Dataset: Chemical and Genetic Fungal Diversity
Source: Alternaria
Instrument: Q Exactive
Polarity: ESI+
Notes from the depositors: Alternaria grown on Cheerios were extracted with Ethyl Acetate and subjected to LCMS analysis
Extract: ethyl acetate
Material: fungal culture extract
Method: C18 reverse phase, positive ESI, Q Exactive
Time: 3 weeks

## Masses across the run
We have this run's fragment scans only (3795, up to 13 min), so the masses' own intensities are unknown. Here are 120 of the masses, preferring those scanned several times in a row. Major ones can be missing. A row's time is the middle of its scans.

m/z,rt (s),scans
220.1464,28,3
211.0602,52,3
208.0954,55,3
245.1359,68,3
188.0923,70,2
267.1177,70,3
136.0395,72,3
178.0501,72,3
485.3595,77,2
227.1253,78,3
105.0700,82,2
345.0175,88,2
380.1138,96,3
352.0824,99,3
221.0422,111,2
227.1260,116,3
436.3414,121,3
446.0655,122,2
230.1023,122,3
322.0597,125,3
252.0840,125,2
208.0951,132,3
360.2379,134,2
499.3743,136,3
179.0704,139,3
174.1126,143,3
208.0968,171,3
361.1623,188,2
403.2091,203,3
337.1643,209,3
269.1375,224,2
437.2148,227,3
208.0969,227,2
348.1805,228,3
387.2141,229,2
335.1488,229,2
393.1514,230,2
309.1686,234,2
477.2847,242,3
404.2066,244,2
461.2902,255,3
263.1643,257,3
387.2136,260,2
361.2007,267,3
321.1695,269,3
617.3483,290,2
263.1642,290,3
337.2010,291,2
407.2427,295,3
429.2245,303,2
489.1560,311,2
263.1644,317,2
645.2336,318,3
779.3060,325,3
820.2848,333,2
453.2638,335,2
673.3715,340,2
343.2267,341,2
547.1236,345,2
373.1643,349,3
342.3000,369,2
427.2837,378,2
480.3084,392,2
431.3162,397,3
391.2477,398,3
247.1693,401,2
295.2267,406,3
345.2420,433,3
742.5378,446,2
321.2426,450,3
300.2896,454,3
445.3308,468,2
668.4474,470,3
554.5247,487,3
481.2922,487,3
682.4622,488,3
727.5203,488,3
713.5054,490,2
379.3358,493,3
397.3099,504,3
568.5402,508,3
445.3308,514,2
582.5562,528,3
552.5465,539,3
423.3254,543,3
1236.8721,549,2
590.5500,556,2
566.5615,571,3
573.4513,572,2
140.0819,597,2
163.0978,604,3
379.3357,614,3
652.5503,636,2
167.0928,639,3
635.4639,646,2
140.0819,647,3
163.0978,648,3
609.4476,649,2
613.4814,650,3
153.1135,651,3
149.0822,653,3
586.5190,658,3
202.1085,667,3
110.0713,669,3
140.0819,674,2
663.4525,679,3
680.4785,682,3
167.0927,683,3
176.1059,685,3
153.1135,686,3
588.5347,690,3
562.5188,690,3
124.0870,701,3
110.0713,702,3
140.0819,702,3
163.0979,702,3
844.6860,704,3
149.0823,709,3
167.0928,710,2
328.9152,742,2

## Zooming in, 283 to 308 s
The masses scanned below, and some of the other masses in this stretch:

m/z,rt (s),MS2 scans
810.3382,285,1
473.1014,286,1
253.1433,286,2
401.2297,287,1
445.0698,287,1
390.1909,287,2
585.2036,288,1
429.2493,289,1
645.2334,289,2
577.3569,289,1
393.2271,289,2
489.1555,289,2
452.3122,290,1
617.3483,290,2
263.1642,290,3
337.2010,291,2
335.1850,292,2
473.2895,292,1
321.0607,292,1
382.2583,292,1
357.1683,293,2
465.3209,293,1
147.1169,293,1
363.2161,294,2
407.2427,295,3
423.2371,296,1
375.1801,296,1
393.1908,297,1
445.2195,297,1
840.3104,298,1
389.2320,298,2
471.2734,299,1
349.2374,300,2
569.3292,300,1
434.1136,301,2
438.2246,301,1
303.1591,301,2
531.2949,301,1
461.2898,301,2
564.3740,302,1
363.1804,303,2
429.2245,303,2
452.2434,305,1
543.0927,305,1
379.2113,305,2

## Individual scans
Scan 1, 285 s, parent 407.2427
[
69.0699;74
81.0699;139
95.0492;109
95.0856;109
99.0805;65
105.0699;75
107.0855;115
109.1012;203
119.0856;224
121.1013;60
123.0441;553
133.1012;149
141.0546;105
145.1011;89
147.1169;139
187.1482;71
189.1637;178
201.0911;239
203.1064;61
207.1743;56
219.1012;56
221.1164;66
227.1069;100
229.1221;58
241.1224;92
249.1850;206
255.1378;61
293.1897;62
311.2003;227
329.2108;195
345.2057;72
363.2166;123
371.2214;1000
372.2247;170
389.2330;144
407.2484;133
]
Composition C23H35O6+; not identified further.

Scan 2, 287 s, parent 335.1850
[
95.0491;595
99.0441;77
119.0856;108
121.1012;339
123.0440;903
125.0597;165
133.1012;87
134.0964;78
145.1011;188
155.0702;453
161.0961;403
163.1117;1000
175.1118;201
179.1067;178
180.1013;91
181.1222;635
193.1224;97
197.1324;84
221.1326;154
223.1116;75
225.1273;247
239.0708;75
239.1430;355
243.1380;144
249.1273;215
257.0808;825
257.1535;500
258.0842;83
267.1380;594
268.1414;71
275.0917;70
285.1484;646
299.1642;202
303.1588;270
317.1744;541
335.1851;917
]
C19H27O5+; most likely C19H26O5 as [M+H]+. No structure assigned.
Ranked candidates for C19H26O5 [M+H]+:
- Methyl nortricycloalternarate, COC(=O)CCC(C)C1=CCC2(C)OC3=C(CC12)C(=O)CCC3O 0.06
- COC1CCC(=O)C2=C1OC1(C)CC=C(C(C)CCC(=O)O)C1C2 (in silico) 0.04
- none of these 0.90

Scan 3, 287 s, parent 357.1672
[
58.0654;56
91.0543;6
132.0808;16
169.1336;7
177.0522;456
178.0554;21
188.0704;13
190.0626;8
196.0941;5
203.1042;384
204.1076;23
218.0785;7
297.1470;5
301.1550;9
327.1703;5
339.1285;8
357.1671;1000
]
Elutes with scan 2, and the two masses fit one molecule, C19H26O5, as [M+H]+ there and [M+Na]+ here. So this ion is probably C19H26NaO5+.

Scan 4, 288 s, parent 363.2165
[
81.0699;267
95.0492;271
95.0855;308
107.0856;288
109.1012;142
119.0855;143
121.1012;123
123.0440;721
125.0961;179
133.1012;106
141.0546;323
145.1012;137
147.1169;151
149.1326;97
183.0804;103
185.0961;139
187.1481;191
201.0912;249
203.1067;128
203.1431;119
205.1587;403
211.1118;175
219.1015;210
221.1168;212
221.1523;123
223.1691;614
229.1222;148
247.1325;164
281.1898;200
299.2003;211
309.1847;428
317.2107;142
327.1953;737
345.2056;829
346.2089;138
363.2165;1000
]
Composition C21H31O5+; not identified further. Class: Prenol lipids.

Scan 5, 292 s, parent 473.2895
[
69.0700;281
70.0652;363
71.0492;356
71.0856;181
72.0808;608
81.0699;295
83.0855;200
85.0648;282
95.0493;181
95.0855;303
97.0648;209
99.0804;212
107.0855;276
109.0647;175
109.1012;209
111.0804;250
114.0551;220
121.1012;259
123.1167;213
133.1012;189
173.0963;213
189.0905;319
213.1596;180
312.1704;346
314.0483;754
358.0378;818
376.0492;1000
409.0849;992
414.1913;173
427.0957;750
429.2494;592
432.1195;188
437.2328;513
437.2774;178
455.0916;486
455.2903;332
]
Low-mass fragments fit 95.0855 C7H11+, 81.0699 C6H9+, 72.0808 C4H10N+, 71.0492 C4H7O+, 70.0652 C4H8N+. Often a marker: 70.0652 (proline immonium); isomers are possible. No formula scored well. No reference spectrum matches.

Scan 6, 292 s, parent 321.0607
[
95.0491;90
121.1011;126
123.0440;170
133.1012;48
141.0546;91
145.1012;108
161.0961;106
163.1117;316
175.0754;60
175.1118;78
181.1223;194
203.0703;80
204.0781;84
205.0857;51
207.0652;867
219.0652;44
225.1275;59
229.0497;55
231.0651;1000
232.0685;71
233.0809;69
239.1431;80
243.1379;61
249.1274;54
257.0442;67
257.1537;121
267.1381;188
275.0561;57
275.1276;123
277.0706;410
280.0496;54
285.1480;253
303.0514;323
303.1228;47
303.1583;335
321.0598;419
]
Neutral losses: H2O to 303.0514, CO2 to 277.0706. [M+H]+ of C15H12O8; a weak lead is alternarian acid, COc1cc(O)c(C(=O)O)c(-c2c(C)cc(C(=O)O)oc2=O)c1 or something close to it.
Ranked candidates for C15H12O8 [M+H]+:
- alternarian acid, COc1cc(O)c(C(=O)O)c(-c2c(C)cc(C(=O)O)oc2=O)c1 0.09
- Alternatain B, COc1cc(O)c(C(=O)O)c(-c2cc(=O)oc(C(=O)O)c2C)c1 0.05
- none of these 0.86

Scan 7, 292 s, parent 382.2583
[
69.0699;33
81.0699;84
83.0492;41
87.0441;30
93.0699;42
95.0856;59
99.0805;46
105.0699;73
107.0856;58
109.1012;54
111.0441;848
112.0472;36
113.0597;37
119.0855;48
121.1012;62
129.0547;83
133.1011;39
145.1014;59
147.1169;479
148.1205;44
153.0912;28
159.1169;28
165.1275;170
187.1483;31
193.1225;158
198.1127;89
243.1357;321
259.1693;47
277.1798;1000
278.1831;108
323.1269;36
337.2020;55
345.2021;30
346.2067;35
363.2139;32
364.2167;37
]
C21H36NO5+; most likely C21H32O5 as [M+NH4]+. No structure assigned.

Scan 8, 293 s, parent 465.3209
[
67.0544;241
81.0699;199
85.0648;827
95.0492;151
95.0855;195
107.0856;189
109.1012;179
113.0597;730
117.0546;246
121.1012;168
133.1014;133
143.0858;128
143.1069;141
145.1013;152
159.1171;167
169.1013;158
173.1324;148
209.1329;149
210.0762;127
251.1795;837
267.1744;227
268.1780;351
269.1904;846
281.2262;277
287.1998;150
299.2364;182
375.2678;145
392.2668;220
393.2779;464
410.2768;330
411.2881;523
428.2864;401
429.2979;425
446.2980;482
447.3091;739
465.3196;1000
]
C27H45O6+; most likely C27H44O6 as [M+H]+. No structure assigned.

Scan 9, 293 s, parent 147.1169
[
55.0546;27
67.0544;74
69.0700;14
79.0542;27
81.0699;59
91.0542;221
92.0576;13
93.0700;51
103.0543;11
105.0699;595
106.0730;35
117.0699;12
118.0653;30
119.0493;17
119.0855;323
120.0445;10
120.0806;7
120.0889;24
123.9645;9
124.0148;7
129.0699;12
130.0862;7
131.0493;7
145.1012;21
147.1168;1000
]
Composition C11H15+; not identified further.

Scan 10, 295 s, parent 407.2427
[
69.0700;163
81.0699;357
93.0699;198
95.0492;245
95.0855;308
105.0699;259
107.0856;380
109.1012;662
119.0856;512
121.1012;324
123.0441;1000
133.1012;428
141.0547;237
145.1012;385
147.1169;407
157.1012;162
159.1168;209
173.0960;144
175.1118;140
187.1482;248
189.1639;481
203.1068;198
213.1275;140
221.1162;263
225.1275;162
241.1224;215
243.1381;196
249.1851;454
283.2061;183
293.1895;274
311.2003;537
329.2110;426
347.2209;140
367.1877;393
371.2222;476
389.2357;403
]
C23H35O6+; most likely C23H34O6 as [M+H]+. No structure assigned. Class: Prenol lipids.

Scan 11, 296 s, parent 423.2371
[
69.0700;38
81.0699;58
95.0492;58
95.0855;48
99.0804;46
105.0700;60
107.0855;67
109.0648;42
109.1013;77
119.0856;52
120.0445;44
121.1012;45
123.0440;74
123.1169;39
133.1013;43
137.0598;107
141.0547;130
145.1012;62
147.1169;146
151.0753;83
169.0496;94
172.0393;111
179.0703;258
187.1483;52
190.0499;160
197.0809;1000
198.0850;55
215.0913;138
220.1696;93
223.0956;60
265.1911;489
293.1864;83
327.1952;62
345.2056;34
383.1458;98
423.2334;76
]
Ion formula probably C23H35O7+. This ion alone may not settle the call.

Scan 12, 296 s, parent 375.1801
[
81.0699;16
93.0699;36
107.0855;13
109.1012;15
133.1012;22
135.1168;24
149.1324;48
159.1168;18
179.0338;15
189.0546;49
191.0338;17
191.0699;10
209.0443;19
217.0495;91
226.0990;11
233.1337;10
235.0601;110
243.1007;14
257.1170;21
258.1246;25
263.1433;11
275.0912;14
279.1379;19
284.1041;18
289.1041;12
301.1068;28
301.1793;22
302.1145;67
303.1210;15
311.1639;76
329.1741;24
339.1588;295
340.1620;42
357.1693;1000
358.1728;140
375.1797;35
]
Composition C21H27O6+; not identified further.

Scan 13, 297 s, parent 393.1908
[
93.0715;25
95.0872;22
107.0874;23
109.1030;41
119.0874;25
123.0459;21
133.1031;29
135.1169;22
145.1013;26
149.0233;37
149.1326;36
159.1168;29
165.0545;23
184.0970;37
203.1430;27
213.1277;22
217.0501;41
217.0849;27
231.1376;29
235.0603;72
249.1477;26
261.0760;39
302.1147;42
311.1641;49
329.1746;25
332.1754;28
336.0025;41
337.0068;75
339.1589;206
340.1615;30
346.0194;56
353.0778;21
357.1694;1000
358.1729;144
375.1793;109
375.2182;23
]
C21H29O7+; most likely C21H28O7 as [M+H]+. No structure assigned.

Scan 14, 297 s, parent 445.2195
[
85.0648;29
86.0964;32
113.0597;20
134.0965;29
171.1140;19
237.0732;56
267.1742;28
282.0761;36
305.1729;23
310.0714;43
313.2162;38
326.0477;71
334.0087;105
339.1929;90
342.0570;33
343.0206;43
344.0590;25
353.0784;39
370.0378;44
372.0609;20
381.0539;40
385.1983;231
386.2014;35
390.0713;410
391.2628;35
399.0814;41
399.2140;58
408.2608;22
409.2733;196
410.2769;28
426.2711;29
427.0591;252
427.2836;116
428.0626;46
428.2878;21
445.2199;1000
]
Neutral losses: CH2O2 to 399.2140, C2H4O2 to 385.1983. C23H34NaO7+; most likely C23H34O7 as [M+Na]+. No structure assigned.

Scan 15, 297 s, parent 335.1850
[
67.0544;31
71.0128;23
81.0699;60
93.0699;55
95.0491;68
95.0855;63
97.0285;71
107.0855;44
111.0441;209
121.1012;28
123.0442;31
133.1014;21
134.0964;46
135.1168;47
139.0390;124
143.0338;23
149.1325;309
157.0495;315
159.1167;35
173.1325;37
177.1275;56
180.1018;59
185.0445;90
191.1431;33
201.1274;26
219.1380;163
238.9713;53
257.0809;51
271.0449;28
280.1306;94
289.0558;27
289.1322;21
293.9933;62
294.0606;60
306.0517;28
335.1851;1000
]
Ion formula probably C19H27O5+.

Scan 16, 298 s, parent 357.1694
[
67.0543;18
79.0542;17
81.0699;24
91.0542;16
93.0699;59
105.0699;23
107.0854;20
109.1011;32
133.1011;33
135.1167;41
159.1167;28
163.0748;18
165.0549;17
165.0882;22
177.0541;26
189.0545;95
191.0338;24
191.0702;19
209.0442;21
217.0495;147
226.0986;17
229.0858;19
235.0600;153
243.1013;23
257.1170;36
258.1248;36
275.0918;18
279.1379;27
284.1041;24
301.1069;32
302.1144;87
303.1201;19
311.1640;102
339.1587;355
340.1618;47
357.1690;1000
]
Appears at about the same time as scan 2, and the two masses fit one molecule, C19H26O5, as [M+H]+ there and [M+Na]+ here. Without that clue: Composition C21H25O5+; not identified further.

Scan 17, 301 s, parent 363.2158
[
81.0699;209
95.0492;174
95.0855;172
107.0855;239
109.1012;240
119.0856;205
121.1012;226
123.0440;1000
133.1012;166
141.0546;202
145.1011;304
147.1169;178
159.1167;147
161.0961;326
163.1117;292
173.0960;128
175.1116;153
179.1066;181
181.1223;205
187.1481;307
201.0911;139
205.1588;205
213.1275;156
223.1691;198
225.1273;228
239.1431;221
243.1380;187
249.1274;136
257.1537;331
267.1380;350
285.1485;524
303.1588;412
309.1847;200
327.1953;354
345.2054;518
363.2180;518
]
Composition C21H31O5+; not identified further.

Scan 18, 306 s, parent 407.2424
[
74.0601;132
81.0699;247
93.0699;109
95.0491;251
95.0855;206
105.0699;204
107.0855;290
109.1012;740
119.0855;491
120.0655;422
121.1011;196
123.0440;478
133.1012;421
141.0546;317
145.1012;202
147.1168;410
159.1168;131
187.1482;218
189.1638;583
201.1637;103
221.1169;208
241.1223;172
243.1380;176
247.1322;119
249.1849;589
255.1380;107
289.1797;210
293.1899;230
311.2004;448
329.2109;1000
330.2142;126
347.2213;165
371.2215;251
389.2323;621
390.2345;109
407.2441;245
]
Composition C23H35O6+; not identified further.

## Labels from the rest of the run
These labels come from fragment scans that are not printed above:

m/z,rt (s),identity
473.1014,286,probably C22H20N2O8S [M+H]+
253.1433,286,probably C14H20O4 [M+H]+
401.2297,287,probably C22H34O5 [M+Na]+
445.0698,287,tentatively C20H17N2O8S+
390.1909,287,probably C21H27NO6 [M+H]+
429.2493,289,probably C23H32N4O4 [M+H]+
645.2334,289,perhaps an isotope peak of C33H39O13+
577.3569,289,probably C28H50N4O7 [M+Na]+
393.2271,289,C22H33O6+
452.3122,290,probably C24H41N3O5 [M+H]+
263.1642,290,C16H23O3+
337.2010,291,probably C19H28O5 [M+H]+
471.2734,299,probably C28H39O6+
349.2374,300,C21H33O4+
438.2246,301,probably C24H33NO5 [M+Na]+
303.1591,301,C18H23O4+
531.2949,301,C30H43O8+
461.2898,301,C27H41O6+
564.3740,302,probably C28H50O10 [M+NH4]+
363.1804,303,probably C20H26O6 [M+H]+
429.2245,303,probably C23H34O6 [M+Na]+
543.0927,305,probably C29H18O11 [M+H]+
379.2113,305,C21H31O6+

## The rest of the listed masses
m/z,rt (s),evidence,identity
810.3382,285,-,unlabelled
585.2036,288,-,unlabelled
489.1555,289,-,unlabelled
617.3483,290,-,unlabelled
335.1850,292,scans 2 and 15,probably C19H26O5 [M+H]+
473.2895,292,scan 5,unlabelled
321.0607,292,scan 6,"tentatively alternarian acid or an isomer, C15H12O8 [M+H]+"
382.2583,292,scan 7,probably C21H32O5 [M+NH4]+
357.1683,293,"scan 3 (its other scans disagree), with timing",probably [M+Na]+ of the molecule that gives 335.1850 (C19H26O5)
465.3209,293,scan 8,probably C27H44O6 [M+H]+
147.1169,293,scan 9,C11H15+
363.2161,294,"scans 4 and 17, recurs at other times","C21H31O5+ (perhaps background, or a peak's tail)"
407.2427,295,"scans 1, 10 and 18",probably C23H34O6 [M+H]+
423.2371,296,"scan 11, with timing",probably [M+H]+ of the molecule that gives 445.2195 (C23H34O7)
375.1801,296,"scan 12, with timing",probably [M+H-H2O]+ of the molecule that gives 393.1908 (C21H28O7)
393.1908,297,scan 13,probably C21H28O7 [M+H]+
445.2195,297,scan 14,probably C23H34O7 [M+Na]+
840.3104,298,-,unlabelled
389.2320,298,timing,probably [M+H-H2O]+ of the molecule that gives 407.2427 (C23H34O6)
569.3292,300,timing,probably [M+Na]+ of the molecule that gives 564.3740 (C28H50O10)
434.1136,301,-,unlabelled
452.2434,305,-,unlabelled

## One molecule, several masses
- At 292 s, 2 masses probably come from one molecule, C19H26O5: 335.1850 [M+H]+ and 357.1683 [M+Na]+.
- At 295 s, 2 masses probably come from one molecule, C23H34O6: 407.2427 [M+H]+ and 389.2320 [M+H-H2O]+.
- At 297 s, 2 masses probably come from one molecule, C21H28O7: 393.1908 [M+H]+ and 375.1801 [M+H-H2O]+.
- At 297 s, 2 masses probably come from one molecule, C23H34O7: 445.2195 [M+Na]+ and 423.2371 [M+H]+.
- At 302 s, 2 masses probably come from one molecule, C28H50O10: 564.3740 [M+NH4]+ and 569.3292 [M+Na]+.